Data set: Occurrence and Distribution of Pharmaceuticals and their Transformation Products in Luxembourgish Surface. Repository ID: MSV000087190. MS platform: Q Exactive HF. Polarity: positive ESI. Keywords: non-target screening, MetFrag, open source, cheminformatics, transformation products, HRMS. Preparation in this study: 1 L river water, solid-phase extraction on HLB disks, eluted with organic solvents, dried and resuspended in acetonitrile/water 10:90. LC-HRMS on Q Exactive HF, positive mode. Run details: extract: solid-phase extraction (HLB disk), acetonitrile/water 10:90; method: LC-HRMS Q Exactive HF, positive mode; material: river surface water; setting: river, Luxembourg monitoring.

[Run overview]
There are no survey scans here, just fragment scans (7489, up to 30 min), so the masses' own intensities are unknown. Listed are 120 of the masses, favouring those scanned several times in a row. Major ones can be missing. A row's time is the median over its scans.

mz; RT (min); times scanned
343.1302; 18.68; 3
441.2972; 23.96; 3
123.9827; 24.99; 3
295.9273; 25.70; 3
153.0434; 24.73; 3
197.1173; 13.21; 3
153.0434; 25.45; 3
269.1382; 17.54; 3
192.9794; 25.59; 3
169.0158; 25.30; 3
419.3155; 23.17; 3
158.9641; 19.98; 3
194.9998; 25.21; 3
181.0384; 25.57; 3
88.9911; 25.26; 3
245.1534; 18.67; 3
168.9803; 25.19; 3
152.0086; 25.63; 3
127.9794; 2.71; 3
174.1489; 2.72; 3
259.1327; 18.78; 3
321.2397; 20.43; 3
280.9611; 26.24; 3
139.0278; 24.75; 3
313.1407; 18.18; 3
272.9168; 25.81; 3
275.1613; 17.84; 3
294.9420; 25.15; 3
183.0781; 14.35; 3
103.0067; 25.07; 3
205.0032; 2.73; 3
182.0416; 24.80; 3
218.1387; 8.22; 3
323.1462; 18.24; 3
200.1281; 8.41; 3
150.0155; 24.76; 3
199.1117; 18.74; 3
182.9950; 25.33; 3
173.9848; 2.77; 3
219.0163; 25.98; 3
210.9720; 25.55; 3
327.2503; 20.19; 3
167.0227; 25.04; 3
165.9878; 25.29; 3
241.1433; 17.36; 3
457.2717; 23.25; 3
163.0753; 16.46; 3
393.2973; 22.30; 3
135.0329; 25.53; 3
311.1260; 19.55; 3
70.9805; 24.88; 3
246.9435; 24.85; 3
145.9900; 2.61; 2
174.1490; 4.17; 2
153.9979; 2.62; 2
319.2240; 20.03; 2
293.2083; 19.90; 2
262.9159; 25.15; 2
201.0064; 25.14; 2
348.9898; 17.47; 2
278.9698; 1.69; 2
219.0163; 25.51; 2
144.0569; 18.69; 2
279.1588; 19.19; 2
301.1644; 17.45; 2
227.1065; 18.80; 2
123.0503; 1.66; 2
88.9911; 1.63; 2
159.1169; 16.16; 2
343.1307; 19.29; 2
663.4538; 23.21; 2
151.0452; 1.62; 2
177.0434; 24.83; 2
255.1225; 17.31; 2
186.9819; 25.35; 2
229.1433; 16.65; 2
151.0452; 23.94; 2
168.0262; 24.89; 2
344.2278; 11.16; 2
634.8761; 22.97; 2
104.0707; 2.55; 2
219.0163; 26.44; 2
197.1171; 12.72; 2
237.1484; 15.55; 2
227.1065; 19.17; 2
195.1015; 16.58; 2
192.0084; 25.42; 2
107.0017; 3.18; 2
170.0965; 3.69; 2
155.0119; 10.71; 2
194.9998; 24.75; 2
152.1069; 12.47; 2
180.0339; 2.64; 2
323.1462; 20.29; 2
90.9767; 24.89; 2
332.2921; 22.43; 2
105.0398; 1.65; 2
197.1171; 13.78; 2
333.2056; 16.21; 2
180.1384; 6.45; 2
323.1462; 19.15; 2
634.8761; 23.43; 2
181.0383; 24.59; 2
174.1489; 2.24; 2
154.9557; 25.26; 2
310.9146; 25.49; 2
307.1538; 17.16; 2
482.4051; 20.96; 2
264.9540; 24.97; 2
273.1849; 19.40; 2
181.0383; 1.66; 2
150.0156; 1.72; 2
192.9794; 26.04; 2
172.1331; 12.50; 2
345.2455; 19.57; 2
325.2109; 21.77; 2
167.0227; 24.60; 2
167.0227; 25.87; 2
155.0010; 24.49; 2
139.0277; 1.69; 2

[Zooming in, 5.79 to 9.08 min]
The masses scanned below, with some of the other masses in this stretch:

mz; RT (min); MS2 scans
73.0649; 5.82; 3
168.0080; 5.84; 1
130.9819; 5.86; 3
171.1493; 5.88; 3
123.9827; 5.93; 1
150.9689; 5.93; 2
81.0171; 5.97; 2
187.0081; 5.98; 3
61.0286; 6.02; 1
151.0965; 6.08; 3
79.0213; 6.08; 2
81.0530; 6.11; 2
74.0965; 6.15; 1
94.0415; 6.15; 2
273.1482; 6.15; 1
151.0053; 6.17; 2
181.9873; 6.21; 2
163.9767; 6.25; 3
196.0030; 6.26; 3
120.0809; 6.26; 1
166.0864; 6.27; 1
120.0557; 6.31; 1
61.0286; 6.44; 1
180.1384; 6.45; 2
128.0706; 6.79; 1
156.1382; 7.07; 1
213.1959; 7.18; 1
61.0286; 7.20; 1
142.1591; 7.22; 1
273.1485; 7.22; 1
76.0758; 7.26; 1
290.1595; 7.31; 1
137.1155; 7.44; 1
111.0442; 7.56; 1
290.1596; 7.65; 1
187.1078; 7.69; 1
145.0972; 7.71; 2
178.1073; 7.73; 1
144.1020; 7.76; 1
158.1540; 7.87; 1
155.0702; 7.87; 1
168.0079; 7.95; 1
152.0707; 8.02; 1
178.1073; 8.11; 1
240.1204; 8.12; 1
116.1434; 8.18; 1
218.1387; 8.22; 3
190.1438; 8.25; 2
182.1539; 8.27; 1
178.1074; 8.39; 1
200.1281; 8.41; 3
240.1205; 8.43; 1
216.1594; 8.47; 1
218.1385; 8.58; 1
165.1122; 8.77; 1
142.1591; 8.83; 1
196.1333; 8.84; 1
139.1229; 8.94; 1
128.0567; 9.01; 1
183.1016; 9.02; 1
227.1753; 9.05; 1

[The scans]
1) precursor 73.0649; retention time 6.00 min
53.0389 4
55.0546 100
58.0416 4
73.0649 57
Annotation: Likely formula C4H8O ([M+H]+, ion C4H9O+). Likely class: Organooxygen compounds.
Fragment ions:
55.0546: C4H7+ (H2O lost)
73.0649: C4H9O+ precursor
Ranked candidates for C4H8O [M+H]+:
47% Butanone, CCC(C)=O
11% 2-methylpropanal, CC(C)C=O
42% other

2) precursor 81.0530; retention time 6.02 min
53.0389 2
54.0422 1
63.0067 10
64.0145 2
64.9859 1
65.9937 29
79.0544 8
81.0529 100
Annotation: Best ion formula, uncertain: C5H6N+. What was isolated is the M+1 isotope of that ion.

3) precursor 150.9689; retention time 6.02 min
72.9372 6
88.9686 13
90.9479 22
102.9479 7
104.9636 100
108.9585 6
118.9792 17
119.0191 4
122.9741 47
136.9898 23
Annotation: Likely inorganic or metal-containing ion.

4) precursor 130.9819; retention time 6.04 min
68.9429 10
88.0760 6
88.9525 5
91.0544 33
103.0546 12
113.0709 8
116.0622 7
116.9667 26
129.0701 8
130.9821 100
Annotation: Formula: undetermined. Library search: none.

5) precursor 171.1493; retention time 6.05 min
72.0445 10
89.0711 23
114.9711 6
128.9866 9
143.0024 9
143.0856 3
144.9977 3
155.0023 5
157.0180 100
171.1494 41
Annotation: Best ion formula, uncertain: C9H19N2O+. Some main peaks are unassigned, so the spectrum may be mixed.

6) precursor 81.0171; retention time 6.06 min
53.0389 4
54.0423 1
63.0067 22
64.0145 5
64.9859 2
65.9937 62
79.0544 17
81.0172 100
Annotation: Neutral losses: H2O to 63.0067. Formula: undetermined. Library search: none.

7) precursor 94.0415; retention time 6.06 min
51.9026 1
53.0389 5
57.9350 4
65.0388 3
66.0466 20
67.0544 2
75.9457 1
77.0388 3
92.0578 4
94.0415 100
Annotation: Neutral losses: CO to 66.0466. Low-mass fragments fit 77.0388 C6H5+, 65.0388 C5H5+, 53.0389 C4H5+. Formula: undetermined. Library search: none.

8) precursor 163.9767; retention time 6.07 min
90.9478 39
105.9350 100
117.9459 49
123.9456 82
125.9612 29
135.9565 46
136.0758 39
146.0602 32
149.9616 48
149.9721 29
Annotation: Likely inorganic or metal-containing ion.

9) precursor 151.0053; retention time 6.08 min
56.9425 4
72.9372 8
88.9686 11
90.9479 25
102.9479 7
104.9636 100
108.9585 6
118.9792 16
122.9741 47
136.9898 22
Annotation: Likely inorganic or metal-containing ion.

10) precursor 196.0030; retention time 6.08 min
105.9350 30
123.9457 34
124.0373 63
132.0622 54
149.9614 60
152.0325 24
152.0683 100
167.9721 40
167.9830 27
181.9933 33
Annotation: Probably not a sample metabolite as such: iron adduct ion, FeC4H12O5+. This scan alone may not settle the call.

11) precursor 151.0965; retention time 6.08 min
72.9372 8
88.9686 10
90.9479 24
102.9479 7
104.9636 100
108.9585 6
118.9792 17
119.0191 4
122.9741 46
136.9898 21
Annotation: Likely formula C6H14O4 ([M+H]+, ion C6H15O4+). Some main peaks are unassigned, so the spectrum may be mixed.

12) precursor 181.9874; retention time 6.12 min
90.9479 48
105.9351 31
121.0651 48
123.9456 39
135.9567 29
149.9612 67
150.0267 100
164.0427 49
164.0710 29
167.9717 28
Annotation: Likely inorganic or metal-containing ion.

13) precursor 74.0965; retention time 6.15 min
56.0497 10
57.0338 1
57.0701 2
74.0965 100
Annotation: Best ion formula, uncertain: C4H12N+. Possibly formed in the source.

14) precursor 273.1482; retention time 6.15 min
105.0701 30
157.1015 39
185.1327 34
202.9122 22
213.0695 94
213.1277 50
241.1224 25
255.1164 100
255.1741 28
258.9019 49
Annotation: Best ion formula, uncertain: C17H21O3+. This scan alone may not settle the call. Some main peaks are unassigned, so the spectrum may be mixed.

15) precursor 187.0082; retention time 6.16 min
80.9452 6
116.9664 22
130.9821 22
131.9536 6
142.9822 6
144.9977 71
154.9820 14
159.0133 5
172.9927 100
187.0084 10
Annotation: Neutral losses: CH4O to 154.9820, C2H2O to 144.9977. Formula: undetermined. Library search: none.

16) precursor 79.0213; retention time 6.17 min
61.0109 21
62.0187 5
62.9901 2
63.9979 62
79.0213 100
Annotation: Dimethyl sulfoxide, C[S+](C)[O-]; C2H6OS, [M+H]+. No standard was run.
Fragment ions:
61.0109: C2H5S+ (H2O lost)
79.0213: C2H7OS+ precursor
Ranked candidates for C2H6OS [M+H]+:
90% Dimethyl sulfoxide, C[S+](C)[O-]
10% other

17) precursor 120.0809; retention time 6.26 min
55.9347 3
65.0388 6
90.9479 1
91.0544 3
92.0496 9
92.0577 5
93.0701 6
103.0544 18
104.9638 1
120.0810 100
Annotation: The ion is C8H10N+. Possibly formed in the source.
Fragment ions:
65.0388: C5H5+ (C3H5N lost)
91.0544: C7H7+ (CH3N lost)
92.0496: C6H6N+ (C2H4 lost)
93.0701: C7H9+ (HCN lost)
103.0544: C8H7+ (NH3 lost)
120.0810: C8H10N+ precursor

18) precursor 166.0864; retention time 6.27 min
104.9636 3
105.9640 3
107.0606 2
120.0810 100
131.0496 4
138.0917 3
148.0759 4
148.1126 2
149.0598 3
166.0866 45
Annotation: Phenylalanine, NC(Cc1ccccc1)C(=O)O; C9H11NO2, [M+H]+. No standard was run. Likely class: Carboxylic acids and derivatives.
Fragment ions:
120.0810: C8H10N+ phenylalanine immonium
148.0759: C9H10NO+ (H2O lost)
166.0866: C9H12NO2+ precursor
Ranked candidates for C9H11NO2 [M+H]+:
92% Phenylalanine, NC(Cc1ccccc1)C(=O)O
8% other

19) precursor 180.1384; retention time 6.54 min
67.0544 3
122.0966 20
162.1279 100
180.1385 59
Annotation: The ion is C11H18NO+.
Fragment ions:
122.0966: C8H12N+ (C3H6O lost)
162.1279: C11H16N+ (H2O lost)
180.1385: C11H18NO+ precursor

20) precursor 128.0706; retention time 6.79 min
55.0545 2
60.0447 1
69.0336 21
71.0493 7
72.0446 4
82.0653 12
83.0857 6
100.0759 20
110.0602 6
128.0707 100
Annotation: Likely formula C6H9NO2 ([M+H]+, ion C6H10NO2+).
Fragment ions:
55.0545: C4H7+ (C2H3NO2 lost)
60.0447: C2H6NO+ (C4H4O lost)
69.0336: C4H5O+ (C2H5NO lost)
71.0493: C4H7O+ (C2H3NO lost)
72.0446: C3H6NO+ (C3H4O lost)
82.0653: C5H8N+ (CH2O2 lost)
100.0759: C5H10NO+ (CO lost)
110.0602: C6H8NO+ (H2O lost)
128.0707: C6H10NO2+ precursor

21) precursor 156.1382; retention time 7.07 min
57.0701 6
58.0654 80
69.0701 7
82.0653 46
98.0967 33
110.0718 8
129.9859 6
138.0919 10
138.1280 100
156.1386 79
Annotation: Likely formula C9H17NO ([M+H]+, ion C9H18NO+).
Fragment ions:
57.0701: C4H9+ (C5H9NO lost)
58.0654: C3H8N+ (C6H10O lost)
69.0701: C5H9+ (C4H9NO lost)
82.0653: C5H8N+ (C4H10O lost)
98.0967: C6H12N+ (C3H6O lost)
138.1280: C9H16N+ (H2O lost)
156.1386: C9H18NO+ precursor
Ranked candidates for C9H17NO [M+H]+:
20% Triacetonamine, CC1(C)CC(=O)CC(C)(C)N1
80% other

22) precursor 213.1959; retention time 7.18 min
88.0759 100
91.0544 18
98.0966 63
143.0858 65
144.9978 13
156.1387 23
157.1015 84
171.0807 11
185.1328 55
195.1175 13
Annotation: Low-mass fragments fit 156.1387 C9H18NO+, 98.0966 C6H12N+, 88.0759 C4H10NO+. Formula: undetermined. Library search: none.

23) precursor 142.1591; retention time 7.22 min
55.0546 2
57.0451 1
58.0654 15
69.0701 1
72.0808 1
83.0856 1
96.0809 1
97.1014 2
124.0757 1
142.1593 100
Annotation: The ion is C9H20N+.
Fragment ions:
55.0546: C4H7+ (C5H13N lost)
58.0654: C3H8N+ (C6H12 lost)
69.0701: C5H9+ (C4H11N lost)
72.0808: C4H10N+ (C5H10 lost)
83.0856: C6H11+ (C3H9N lost)
97.1014: C7H13+ (C2H7N lost)
142.1593: C9H20N+ precursor

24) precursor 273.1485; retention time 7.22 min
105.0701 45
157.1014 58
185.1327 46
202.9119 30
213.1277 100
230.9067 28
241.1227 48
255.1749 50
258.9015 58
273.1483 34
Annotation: Best ion formula, uncertain: C17H21O3+.
Fragment ions:
105.0701: C8H9+ (C9H12O3 lost)
157.1014: C12H13+ (C5H8O3 lost)
185.1327: C14H17+ (C3H4O3 lost)
213.1277: C15H17O+ (C2H4O2 lost)
241.1227: C16H17O2+ (CH4O lost)
273.1483: C17H21O3+ precursor

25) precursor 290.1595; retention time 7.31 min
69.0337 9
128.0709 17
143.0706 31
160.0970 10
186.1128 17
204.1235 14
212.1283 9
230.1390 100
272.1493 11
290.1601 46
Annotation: Likely formula C13H23NO6 ([M+H]+, ion C13H24NO6+).
Fragment ions:
69.0337: C4H5O+
128.0709: C6H10NO2+ (C7H14O4 lost)
143.0706: C7H11O3+ (C6H13NO3 lost)
160.0970: C7H14NO3+ (C6H10O3 lost)
186.1128: C9H16NO3+ (C4H8O3 lost)
204.1235: C9H18NO4+ (C4H6O2 lost)
212.1283: C11H18NO3+ (C2H6O3 lost)
230.1390: C11H20NO4+ (C2H4O2 lost)
272.1493: C13H22NO5+ (H2O lost)
290.1601: C13H24NO6+ precursor

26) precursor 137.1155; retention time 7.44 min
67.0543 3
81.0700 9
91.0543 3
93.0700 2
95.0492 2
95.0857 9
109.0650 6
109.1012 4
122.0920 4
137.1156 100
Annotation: Best ion formula, uncertain: C9H14N+. What was isolated is the M+1 isotope of that ion.

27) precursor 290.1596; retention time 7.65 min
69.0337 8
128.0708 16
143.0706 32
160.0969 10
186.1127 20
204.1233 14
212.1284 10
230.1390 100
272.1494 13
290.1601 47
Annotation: Likely formula C13H23NO6 ([M+H]+, ion C13H24NO6+).
Fragment ions:
69.0337: C4H5O+
128.0708: C6H10NO2+ (C7H14O4 lost)
143.0706: C7H11O3+ (C6H13NO3 lost)
160.0969: C7H14NO3+ (C6H10O3 lost)
186.1127: C9H16NO3+ (C4H8O3 lost)
204.1233: C9H18NO4+ (C4H6O2 lost)
212.1284: C11H18NO3+ (C2H6O3 lost)
230.1390: C11H20NO4+ (C2H4O2 lost)
272.1494: C13H22NO5+ (H2O lost)
290.1601: C13H24NO6+ precursor

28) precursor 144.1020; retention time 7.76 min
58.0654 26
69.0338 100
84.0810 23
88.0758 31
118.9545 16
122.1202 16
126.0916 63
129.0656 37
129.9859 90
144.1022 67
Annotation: The ion is C7H14NO2+.
Fragment ions:
58.0654: C3H8N+ (C4H6O2 lost)
69.0338: C4H5O+ (C3H9NO lost)
84.0810: C5H10N+ (C2H4O2 lost)
88.0758: C4H10NO+ (C3H4O lost)
126.0916: C7H12NO+ (H2O lost)
144.1022: C7H14NO2+ precursor

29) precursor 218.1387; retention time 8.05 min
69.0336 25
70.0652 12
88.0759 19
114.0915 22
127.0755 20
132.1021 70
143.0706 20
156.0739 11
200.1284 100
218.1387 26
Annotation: The ion is C10H20NO4+.
Fragment ions:
69.0336: C4H5O+ (C6H15NO3 lost)
70.0652: C4H8N+ (C6H12O4 lost)
88.0759: C4H10NO+ (C6H10O3 lost)
114.0915: C6H12NO+ (C4H8O3 lost)
127.0755: C7H11O2+ (C3H9NO2 lost)
132.1021: C6H14NO2+ (C4H6O2 lost)
143.0706: C7H11O3+ (C3H9NO lost)
200.1284: C10H18NO3+ (H2O lost)
218.1387: C10H20NO4+ precursor

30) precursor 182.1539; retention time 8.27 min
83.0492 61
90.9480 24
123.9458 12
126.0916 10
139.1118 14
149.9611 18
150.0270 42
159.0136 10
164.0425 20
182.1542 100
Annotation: Likely formula C11H19NO ([M+H]+, ion C11H20NO+).

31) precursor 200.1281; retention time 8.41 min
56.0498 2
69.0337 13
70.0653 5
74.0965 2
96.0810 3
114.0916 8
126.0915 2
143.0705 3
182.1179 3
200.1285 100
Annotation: The ion is C10H18NO3+.
Fragment ions:
56.0498: C3H6N+ (C7H12O3 lost)
69.0337: C4H5O+ (C6H13NO2 lost)
70.0653: C4H8N+ (C6H10O3 lost)
74.0965: C4H12N+ (C6H6O3 lost)
96.0810: C6H10N+ (C4H8O3 lost)
114.0916: C6H12NO+ (C4H6O2 lost)
126.0915: C7H12NO+ (C3H6O2 lost)
143.0705: C7H11O3+ (C3H7N lost)
182.1179: C10H16NO2+ (H2O lost)
200.1285: C10H18NO3+ precursor

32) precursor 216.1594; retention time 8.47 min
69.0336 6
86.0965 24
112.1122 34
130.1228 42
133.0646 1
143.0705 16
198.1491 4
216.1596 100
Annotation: Likely formula C11H21NO3 ([M+H]+, ion C11H22NO3+).
Fragment ions:
69.0336: C4H5O+ (C7H17NO2 lost)
86.0965: C5H12N+ (C6H10O3 lost)
112.1122: C7H14N+ (C4H8O3 lost)
130.1228: C7H16NO+ (C4H6O2 lost)
143.0705: C7H11O3+ (C4H11N lost)
198.1491: C11H20NO2+ (H2O lost)
216.1596: C11H22NO3+ precursor
Ranked candidates for C11H21NO3 [M+H]+:
14% [3-(butylamino)-2-hydroxypropyl] 2-methylprop-2-enoate, C=C(C)C(=O)OCC(O)CNCCCC
4% [3-(diethylamino)-2-hydroxypropyl] 2-methylprop-2-enoate, C=C(C)C(=O)OCC(O)CN(CC)CC
82% other

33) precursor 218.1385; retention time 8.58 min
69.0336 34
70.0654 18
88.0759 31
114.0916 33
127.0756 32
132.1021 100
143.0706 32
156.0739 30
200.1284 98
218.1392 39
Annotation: The ion is C10H20NO4+.
Fragment ions:
69.0336: C4H5O+ (C6H15NO3 lost)
70.0654: C4H8N+ (C6H12O4 lost)
88.0759: C4H10NO+ (C6H10O3 lost)
114.0916: C6H12NO+ (C4H8O3 lost)
127.0756: C7H11O2+ (C3H9NO2 lost)
132.1021: C6H14NO2+ (C4H6O2 lost)
143.0706: C7H11O3+ (C3H9NO lost)
200.1284: C10H18NO3+ (H2O lost)
218.1392: C10H20NO4+ precursor

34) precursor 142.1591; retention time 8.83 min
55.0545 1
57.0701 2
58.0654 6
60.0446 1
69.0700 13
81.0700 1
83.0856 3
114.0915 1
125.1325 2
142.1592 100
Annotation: The ion is C9H20N+.
Fragment ions:
55.0545: C4H7+ (C5H13N lost)
57.0701: C4H9+ (C5H11N lost)
58.0654: C3H8N+ (C6H12 lost)
69.0700: C5H9+ (C4H11N lost)
83.0856: C6H11+ (C3H9N lost)
125.1325: C9H17+ (NH3 lost)
142.1592: C9H20N+ precursor

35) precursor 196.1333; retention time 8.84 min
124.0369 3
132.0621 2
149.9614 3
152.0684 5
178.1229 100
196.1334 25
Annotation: The ion is C11H18NO2+.
Fragment ions:
178.1229: C11H16NO+ (H2O lost)
196.1334: C11H18NO2+ precursor

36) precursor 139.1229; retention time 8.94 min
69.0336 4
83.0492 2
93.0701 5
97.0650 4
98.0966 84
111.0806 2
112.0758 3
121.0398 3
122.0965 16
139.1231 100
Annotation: The ion is C8H15N2+.
Fragment ions:
93.0701: C7H9+ (CH6N2 lost)
98.0966: C6H12N+ (C2H3N lost)
122.0965: C8H12N+ (NH3 lost)
139.1231: C8H15N2+ precursor

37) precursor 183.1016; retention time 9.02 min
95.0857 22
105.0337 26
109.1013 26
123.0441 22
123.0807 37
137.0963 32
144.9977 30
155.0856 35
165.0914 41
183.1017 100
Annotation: The ion is C10H15O3+.
Fragment ions:
95.0857: C7H11+ (C3H4O3 lost)
105.0337: C7H5O+
109.1013: C8H13+ (C2H2O3 lost)
123.0441: C7H7O2+ (C3H8O lost)
123.0807: C8H11O+ (C2H4O2 lost)
137.0963: C9H13O+ (CH2O2 lost)
165.0914: C10H13O2+ (H2O lost)
183.1017: C10H15O3+ precursor

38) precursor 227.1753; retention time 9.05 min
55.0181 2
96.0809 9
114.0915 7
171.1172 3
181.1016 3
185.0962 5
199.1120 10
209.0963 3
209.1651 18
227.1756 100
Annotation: The ion is C12H23N2O2+.
Fragment ions:
55.0181: C3H3O+ (C9H20N2O lost)
96.0809: C6H10N+ (C6H13NO2 lost)
114.0915: C6H12NO+ (C6H11NO lost)
209.1651: C12H21N2O+ (H2O lost)
227.1756: C12H23N2O2+ precursor

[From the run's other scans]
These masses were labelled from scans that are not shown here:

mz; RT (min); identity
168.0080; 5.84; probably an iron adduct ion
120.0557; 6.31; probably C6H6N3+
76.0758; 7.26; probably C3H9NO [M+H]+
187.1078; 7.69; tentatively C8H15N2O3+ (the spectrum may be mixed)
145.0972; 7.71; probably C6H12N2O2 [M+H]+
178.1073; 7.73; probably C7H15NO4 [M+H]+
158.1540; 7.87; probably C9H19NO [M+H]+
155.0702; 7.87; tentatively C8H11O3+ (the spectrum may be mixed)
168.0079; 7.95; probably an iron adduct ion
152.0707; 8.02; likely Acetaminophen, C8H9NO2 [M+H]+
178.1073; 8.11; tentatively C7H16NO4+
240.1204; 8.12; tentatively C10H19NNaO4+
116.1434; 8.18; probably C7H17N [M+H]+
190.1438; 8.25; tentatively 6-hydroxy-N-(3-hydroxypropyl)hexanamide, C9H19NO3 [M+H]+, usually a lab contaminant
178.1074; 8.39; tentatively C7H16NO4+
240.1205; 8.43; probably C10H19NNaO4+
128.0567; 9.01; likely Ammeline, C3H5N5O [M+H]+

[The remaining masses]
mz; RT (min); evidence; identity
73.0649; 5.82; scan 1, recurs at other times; probably C4H8O [M+H]+ (perhaps background, or a peak's tail)
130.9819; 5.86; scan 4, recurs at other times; unknown (perhaps background, or a peak's tail)
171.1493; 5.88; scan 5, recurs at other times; tentatively C9H19N2O+ (the spectrum may be mixed) (perhaps background, or a peak's tail)
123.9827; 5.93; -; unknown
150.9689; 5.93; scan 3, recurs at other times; probably an inorganic or metal-containing ion (perhaps background, or a peak's tail)
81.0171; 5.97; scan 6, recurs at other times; unknown (perhaps background, or a peak's tail)
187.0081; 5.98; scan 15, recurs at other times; unknown (perhaps background, or a peak's tail)
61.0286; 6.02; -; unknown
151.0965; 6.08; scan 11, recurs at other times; probably C6H14O4 [M+H]+ (the spectrum may be mixed) (perhaps background, or a peak's tail)
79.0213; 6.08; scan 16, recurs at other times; Dimethyl sulfoxide, C2H6OS [M+H]+, usually a lab contaminant (perhaps background, or a peak's tail)
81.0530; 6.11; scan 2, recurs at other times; perhaps an isotope peak of C5H6N+ (perhaps background, or a peak's tail)
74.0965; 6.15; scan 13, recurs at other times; tentatively C4H12N+ (perhaps background, or a peak's tail)
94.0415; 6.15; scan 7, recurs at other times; unknown (perhaps background, or a peak's tail)
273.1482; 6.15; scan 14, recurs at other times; tentatively C17H21O3+ (the spectrum may be mixed) (perhaps background, or a peak's tail)
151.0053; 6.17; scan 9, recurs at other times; probably an inorganic or metal-containing ion (perhaps background, or a peak's tail)
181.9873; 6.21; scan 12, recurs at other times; probably an inorganic or metal-containing ion (perhaps background, or a peak's tail)
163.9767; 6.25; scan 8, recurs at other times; probably an inorganic or metal-containing ion (perhaps background, or a peak's tail)
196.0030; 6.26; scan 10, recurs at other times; probably an iron adduct ion (perhaps background, or a peak's tail)
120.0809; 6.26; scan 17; C8H10N+
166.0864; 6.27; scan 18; Phenylalanine, C9H11NO2 [M+H]+
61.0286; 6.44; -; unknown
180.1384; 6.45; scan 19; C11H18NO+
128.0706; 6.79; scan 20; probably C6H9NO2 [M+H]+
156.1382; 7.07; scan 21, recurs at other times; probably C9H17NO [M+H]+ (perhaps background, or a peak's tail)
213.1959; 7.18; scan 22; unknown
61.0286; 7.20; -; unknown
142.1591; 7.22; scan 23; C9H20N+
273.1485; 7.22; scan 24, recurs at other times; tentatively C17H21O3+ (perhaps background, or a peak's tail)
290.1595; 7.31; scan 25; probably C13H23NO6 [M+H]+
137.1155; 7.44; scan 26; perhaps an isotope peak of C9H14N+
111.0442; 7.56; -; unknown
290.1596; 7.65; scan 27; probably C13H23NO6 [M+H]+
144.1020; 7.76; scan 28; C7H14NO2+
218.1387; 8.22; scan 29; C10H20NO4+
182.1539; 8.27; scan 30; probably C11H19NO [M+H]+
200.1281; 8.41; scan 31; C10H18NO3+
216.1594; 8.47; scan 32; probably C11H21NO3 [M+H]+
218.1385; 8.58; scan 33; C10H20NO4+
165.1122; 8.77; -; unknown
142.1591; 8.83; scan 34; C9H20N+
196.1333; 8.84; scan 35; C11H18NO2+
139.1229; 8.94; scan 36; C8H15N2+
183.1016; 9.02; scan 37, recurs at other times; C10H15O3+ (perhaps background, or a peak's tail)
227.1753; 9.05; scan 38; C12H23N2O2+